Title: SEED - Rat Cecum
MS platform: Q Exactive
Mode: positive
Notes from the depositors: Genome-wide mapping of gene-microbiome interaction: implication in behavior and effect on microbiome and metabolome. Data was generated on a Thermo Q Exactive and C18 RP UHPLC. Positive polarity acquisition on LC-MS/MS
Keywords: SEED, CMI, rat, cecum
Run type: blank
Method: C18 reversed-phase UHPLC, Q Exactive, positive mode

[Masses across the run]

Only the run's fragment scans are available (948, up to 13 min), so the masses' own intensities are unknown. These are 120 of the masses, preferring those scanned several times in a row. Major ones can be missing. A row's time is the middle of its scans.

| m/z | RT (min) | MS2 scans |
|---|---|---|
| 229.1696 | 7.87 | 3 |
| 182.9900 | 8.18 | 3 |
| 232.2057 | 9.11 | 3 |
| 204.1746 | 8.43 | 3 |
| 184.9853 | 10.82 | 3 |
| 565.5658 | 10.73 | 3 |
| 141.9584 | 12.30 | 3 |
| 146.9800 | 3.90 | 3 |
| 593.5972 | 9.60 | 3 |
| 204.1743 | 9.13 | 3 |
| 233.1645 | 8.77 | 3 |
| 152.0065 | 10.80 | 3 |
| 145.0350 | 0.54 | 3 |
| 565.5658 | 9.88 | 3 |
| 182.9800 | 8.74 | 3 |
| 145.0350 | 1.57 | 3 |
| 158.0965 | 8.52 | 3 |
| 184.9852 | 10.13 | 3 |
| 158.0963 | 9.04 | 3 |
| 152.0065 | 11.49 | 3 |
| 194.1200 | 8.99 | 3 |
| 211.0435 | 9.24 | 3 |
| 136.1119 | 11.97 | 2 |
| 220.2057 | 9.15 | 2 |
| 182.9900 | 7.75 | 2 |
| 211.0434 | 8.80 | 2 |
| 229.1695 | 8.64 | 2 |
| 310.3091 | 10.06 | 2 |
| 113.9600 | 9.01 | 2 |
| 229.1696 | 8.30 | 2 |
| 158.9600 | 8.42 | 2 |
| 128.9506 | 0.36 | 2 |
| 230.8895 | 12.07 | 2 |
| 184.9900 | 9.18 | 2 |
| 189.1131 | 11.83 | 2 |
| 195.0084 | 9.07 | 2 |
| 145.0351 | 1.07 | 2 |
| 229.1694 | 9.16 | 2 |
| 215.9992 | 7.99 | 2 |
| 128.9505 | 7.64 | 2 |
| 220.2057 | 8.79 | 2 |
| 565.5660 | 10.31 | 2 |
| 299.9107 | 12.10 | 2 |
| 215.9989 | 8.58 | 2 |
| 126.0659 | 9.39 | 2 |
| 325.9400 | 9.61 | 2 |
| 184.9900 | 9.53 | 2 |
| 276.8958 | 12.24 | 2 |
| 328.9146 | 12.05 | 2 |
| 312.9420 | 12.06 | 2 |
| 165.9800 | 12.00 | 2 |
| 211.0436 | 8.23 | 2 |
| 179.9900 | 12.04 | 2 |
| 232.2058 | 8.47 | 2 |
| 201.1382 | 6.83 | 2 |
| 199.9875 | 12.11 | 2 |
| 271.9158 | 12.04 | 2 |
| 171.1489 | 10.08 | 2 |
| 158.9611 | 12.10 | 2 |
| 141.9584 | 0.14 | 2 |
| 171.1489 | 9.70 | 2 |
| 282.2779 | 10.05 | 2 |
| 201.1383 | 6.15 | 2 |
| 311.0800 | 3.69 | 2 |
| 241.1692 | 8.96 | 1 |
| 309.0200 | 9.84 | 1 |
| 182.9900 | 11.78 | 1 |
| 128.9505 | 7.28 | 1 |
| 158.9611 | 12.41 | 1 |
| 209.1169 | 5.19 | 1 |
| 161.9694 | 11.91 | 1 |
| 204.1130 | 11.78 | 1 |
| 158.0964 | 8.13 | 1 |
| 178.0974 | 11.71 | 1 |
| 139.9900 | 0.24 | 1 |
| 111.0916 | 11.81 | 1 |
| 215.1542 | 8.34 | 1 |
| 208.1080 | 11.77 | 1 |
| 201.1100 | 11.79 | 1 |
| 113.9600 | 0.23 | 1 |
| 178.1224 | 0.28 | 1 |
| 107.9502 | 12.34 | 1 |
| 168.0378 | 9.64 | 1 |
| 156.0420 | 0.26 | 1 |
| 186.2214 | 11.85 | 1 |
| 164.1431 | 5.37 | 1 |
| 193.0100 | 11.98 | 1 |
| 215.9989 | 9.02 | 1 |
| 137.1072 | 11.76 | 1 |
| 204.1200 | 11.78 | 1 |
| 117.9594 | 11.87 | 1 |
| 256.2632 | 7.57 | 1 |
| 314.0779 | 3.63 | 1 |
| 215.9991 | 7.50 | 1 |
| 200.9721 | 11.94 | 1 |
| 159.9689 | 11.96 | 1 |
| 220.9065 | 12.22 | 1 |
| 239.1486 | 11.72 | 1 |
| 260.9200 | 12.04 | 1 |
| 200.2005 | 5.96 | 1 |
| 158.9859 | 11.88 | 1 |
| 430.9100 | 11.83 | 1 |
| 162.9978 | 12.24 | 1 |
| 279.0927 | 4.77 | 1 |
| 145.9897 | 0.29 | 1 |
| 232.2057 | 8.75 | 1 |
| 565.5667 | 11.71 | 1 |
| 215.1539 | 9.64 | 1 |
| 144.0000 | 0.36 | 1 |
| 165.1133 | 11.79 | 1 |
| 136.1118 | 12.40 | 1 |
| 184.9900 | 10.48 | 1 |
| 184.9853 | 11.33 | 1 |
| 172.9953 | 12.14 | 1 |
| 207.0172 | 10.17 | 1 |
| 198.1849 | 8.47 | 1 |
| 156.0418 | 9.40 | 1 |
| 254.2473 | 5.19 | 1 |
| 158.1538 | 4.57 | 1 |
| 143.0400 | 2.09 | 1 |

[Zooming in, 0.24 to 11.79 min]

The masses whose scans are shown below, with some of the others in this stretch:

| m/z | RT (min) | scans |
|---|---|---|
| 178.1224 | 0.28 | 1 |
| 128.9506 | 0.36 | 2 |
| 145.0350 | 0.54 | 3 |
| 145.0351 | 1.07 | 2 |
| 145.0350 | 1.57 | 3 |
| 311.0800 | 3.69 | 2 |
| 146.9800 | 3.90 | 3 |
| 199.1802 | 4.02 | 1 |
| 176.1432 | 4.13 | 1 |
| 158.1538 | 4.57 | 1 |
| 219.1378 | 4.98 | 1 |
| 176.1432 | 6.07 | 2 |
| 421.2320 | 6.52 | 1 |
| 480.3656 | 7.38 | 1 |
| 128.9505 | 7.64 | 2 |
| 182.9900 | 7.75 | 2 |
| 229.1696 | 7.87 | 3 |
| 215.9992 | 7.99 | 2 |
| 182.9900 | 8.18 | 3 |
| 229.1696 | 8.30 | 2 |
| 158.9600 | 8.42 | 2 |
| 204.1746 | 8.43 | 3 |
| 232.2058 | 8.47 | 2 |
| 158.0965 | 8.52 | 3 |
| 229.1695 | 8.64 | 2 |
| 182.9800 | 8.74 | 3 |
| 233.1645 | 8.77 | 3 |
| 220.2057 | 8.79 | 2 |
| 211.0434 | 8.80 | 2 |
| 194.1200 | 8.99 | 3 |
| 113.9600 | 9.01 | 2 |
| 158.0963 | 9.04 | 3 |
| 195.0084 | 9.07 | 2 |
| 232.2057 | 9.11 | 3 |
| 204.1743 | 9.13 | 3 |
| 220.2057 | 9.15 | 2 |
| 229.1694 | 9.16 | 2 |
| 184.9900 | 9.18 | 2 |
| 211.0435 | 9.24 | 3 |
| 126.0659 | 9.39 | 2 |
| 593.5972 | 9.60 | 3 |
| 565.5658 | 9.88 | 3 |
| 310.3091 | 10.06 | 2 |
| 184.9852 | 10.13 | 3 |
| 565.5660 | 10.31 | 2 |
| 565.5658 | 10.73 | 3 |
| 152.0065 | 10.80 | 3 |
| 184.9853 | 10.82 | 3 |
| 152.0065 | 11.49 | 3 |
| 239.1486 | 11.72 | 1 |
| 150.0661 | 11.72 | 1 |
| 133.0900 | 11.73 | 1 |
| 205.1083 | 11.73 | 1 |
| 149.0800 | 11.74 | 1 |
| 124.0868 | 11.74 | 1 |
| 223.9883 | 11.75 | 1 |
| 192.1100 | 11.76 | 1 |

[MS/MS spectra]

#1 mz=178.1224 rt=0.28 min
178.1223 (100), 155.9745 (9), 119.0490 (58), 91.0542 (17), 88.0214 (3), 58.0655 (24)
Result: Peaks explained: 119.0490 C8H7O+, 58.0655 C3H8N+. Ion formula C11H16NO+; adduct and structure open.
Ranked candidates for C11H16NO [M]+:
- 24% (3-formylphenyl)methyl-trimethylazanium, C[N+](C)(C)Cc1cccc(C=O)c1
- 24% (2-formylphenyl)methyl-trimethylazanium, C[N+](C)(C)Cc1ccccc1C=O
- 16% trimethyl(phenacyl)azanium, C[N+](C)(C)CC(=O)c1ccccc1
- 4% (4-formylphenyl)methyl-trimethylazanium, C[N+](C)(C)Cc1ccc(C=O)cc1
- 32% none of these

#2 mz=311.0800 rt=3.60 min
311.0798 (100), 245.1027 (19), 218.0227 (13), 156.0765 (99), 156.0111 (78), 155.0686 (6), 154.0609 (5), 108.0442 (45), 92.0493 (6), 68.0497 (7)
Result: Sulfadimethoxine, C12H14N4O4S, [M+H]+, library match (level 2). SMILES COc1cc(NS(=O)(=O)c2ccc(N)cc2)nc(OC)n1 The spectrum does not separate it from Sulfadoxine (COc1ncnc(NS(=O)(=O)c2ccc(N)cc2)c1OC).

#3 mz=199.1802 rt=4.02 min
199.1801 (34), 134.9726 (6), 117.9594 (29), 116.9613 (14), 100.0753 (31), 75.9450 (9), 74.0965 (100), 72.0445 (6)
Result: Assigned product ions: 100.0753 C5H10NO+, 74.0965 C4H12N+, 72.0445 C3H6NO+. C11H23N2O+; most likely C11H22N2O as [M+H]+. No structure assigned.
Ranked candidates for C11H22N2O [M+H]+:
- 20% 3-cyclohexyl-1,1-diethylurea, CCN(CC)C(=O)NC1CCCCC1
- 80% none of these

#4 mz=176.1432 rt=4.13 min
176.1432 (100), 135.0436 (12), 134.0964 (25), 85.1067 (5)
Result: Ion formula C12H18N+; adduct and structure open.

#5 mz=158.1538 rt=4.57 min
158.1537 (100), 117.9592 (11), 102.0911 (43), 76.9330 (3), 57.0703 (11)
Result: Fragments: 102.0911 C5H12NO+, 57.0703 C4H9+. C9H20NO+; most likely C9H19NO as [M+H]+. No structure assigned.

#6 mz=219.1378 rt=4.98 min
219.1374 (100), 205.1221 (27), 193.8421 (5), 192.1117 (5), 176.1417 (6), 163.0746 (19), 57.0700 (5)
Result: Fragments: 205.1221 C13H17O2+, 163.0746 C10H11O2+. Ion formula C14H19O2+; adduct and structure open.

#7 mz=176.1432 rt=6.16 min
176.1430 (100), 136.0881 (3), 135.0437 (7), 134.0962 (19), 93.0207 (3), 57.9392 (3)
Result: Ion formula C12H18N+; adduct and structure open.

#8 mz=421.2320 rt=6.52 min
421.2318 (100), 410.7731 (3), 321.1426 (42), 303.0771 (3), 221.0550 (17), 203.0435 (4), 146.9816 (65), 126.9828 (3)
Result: Peaks explained: 321.1426 C12H27NaO6P+, 146.9816 C2H5NaO4P+. C18H39NaO7P+; most likely C18H39O7P as [M+Na]+. No structure assigned.
Ranked candidates for C18H39O7P [M+Na]+:
- 17% Tri(butoxyethyl)phosphate, CCCCOCCOP(=O)(OCCOCCCC)OCCOCCCC
- 83% none of these

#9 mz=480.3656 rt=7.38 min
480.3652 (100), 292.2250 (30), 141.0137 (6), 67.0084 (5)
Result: Ion formula C26H51NNaO5+; adduct and structure open.

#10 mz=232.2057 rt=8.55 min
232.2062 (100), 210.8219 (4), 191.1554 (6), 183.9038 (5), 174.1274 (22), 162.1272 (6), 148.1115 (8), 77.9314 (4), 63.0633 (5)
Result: Assigned product ions: 174.1274 C12H16N+, 162.1272 C11H16N+, 148.1115 C10H14N+. Ion formula C16H26N+; adduct and structure open.

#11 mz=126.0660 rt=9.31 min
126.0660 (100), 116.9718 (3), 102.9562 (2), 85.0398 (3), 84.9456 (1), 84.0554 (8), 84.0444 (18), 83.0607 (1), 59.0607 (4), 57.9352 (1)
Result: Fragments: 84.0554 C3H6N3+, 84.0444 C4H6NO+, 59.0607 C2H7N2+. C5H8N3O+; most likely C5H7N3O as [M+H]+. No structure assigned.
Ranked candidates for C5H7N3O [M+H]+:
- 48% 2-amino-4-hydroxy-6-methylpyrimidine, Cc1cc(O)nc(N)n1
- 52% none of these

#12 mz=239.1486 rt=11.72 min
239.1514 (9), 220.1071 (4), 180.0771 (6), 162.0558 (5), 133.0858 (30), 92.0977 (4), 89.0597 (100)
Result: Fragments: 133.0858 C6H13O3+, 89.0597 C4H9O2+. [M+H]+ of C10H22O6, probably pentaethylene glycol, OCCOCCOCCOCCOCCO.
Ranked candidates for C10H22O6 [M+H]+:
- 70% pentaethylene glycol, OCCOCCOCCOCCOCCO
- 30% none of these

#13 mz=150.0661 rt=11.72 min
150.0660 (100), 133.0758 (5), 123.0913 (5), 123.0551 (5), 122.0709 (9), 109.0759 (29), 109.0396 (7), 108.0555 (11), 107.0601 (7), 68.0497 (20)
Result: Mass differences fit HCN to 123.0551, CO to 122.0709, C2H2O to 108.0555, HNCO to 107.0601. Assigned product ions: 122.0709 C6H8N3+, 109.0396 C5H5N2O+, 108.0555 C5H6N3+, 68.0497 C4H6N+. Best ion formula, uncertain: C7H8N3O+.

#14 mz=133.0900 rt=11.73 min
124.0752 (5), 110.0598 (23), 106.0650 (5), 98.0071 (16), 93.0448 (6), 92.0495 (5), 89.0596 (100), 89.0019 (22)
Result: Not annotated.

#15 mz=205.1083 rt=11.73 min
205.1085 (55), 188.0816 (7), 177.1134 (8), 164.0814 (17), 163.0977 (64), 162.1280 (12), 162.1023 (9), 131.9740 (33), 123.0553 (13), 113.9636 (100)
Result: Mass differences fit C2H2O to 163.0977. Ion formula C10H13N4O+; adduct and structure open. This ion alone may not settle the call.

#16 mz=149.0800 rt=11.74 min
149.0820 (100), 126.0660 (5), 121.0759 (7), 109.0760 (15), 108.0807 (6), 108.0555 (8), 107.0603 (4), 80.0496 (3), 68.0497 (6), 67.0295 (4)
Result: No confident match or formula.

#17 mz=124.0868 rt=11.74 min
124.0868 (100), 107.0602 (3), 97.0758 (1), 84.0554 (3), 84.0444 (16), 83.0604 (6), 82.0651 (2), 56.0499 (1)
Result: Mass differences fit NH3 to 107.0602. Peaks explained: 84.0554 C3H6N3+, 83.0604 C4H7N2+. Ion formula C6H10N3+; adduct and structure open.

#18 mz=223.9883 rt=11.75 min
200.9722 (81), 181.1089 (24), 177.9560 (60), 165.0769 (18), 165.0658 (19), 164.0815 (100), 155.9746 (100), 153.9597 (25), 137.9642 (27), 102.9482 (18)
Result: Reads as inorganic or metal-containing ion.

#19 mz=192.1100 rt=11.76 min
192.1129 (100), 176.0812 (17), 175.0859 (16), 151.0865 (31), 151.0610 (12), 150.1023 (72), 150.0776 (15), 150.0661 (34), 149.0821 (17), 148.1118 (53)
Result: Peaks explained: 176.0812 C9H10N3O+, 175.0859 C10H11N2O+, 151.0865 C8H11N2O+, 150.1023 C8H12N3+, 150.0661 C7H8N3O+. Best ion formula, uncertain: C10H14N3O+.

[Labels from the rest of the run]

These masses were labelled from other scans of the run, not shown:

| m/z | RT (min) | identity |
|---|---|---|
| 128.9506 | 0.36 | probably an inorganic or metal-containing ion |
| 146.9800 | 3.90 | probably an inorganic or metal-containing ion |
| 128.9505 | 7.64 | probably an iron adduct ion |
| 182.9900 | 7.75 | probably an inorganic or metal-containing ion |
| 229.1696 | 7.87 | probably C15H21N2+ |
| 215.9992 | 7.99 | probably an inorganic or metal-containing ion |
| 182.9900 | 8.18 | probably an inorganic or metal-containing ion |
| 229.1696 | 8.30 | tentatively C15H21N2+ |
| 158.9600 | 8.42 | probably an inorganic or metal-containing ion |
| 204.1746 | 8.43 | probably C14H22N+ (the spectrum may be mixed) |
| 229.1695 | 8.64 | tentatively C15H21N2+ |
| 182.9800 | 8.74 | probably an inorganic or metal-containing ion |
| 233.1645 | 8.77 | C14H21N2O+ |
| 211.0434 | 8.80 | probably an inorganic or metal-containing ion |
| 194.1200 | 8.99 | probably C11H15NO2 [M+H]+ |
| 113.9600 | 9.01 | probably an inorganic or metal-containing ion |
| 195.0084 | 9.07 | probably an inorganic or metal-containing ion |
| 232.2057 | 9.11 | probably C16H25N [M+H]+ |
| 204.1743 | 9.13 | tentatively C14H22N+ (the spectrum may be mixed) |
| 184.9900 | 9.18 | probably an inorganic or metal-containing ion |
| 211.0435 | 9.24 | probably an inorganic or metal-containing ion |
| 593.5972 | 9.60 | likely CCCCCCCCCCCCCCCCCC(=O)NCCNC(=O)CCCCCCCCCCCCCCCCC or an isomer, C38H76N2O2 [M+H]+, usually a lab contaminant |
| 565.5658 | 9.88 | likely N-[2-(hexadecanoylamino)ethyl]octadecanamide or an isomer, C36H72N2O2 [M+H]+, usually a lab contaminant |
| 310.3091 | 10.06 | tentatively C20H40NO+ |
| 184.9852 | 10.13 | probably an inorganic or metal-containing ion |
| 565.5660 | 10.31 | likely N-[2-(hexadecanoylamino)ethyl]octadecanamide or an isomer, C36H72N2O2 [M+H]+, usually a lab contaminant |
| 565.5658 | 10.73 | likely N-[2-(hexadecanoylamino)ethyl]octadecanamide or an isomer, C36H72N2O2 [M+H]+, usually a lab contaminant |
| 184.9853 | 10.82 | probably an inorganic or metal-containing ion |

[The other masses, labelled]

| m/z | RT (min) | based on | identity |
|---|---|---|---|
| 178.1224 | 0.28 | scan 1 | C11H16NO+ |
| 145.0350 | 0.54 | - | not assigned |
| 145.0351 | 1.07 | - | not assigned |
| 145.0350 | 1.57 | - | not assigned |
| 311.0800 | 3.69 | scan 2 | putatively Sulfadimethoxine or an isomer, C12H14N4O4S [M+H]+, often an added standard |
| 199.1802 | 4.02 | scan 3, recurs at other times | probably C11H22N2O [M+H]+ (perhaps background, or a peak's tail) |
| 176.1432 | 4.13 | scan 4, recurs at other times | C12H18N+ (perhaps background, or a peak's tail) |
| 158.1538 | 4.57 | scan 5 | probably C9H19NO [M+H]+ |
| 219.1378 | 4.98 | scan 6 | C14H19O2+ |
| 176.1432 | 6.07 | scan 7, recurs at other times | C12H18N+ (perhaps background, or a peak's tail) |
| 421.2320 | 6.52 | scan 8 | probably C18H39O7P [M+Na]+ |
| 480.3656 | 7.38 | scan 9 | C26H51NNaO5+ |
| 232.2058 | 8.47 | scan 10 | C16H26N+ |
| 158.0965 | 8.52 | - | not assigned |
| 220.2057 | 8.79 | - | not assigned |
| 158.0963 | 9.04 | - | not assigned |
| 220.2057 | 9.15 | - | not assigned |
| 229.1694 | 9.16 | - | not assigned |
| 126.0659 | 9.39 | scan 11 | probably C5H7N3O [M+H]+ |
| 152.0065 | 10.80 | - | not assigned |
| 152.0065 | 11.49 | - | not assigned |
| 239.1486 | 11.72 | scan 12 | likely pentaethylene glycol, C10H22O6 [M+H]+, usually a lab contaminant |
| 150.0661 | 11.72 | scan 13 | tentatively C7H8N3O+ |
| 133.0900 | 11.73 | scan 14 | not assigned |
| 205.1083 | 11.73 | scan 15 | probably C10H13N4O+ |
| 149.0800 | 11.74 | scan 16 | not assigned |
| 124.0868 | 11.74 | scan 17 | probably C6H10N3+ |
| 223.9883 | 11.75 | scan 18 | probably an inorganic or metal-containing ion |
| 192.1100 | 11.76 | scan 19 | tentatively C10H14N3O+ |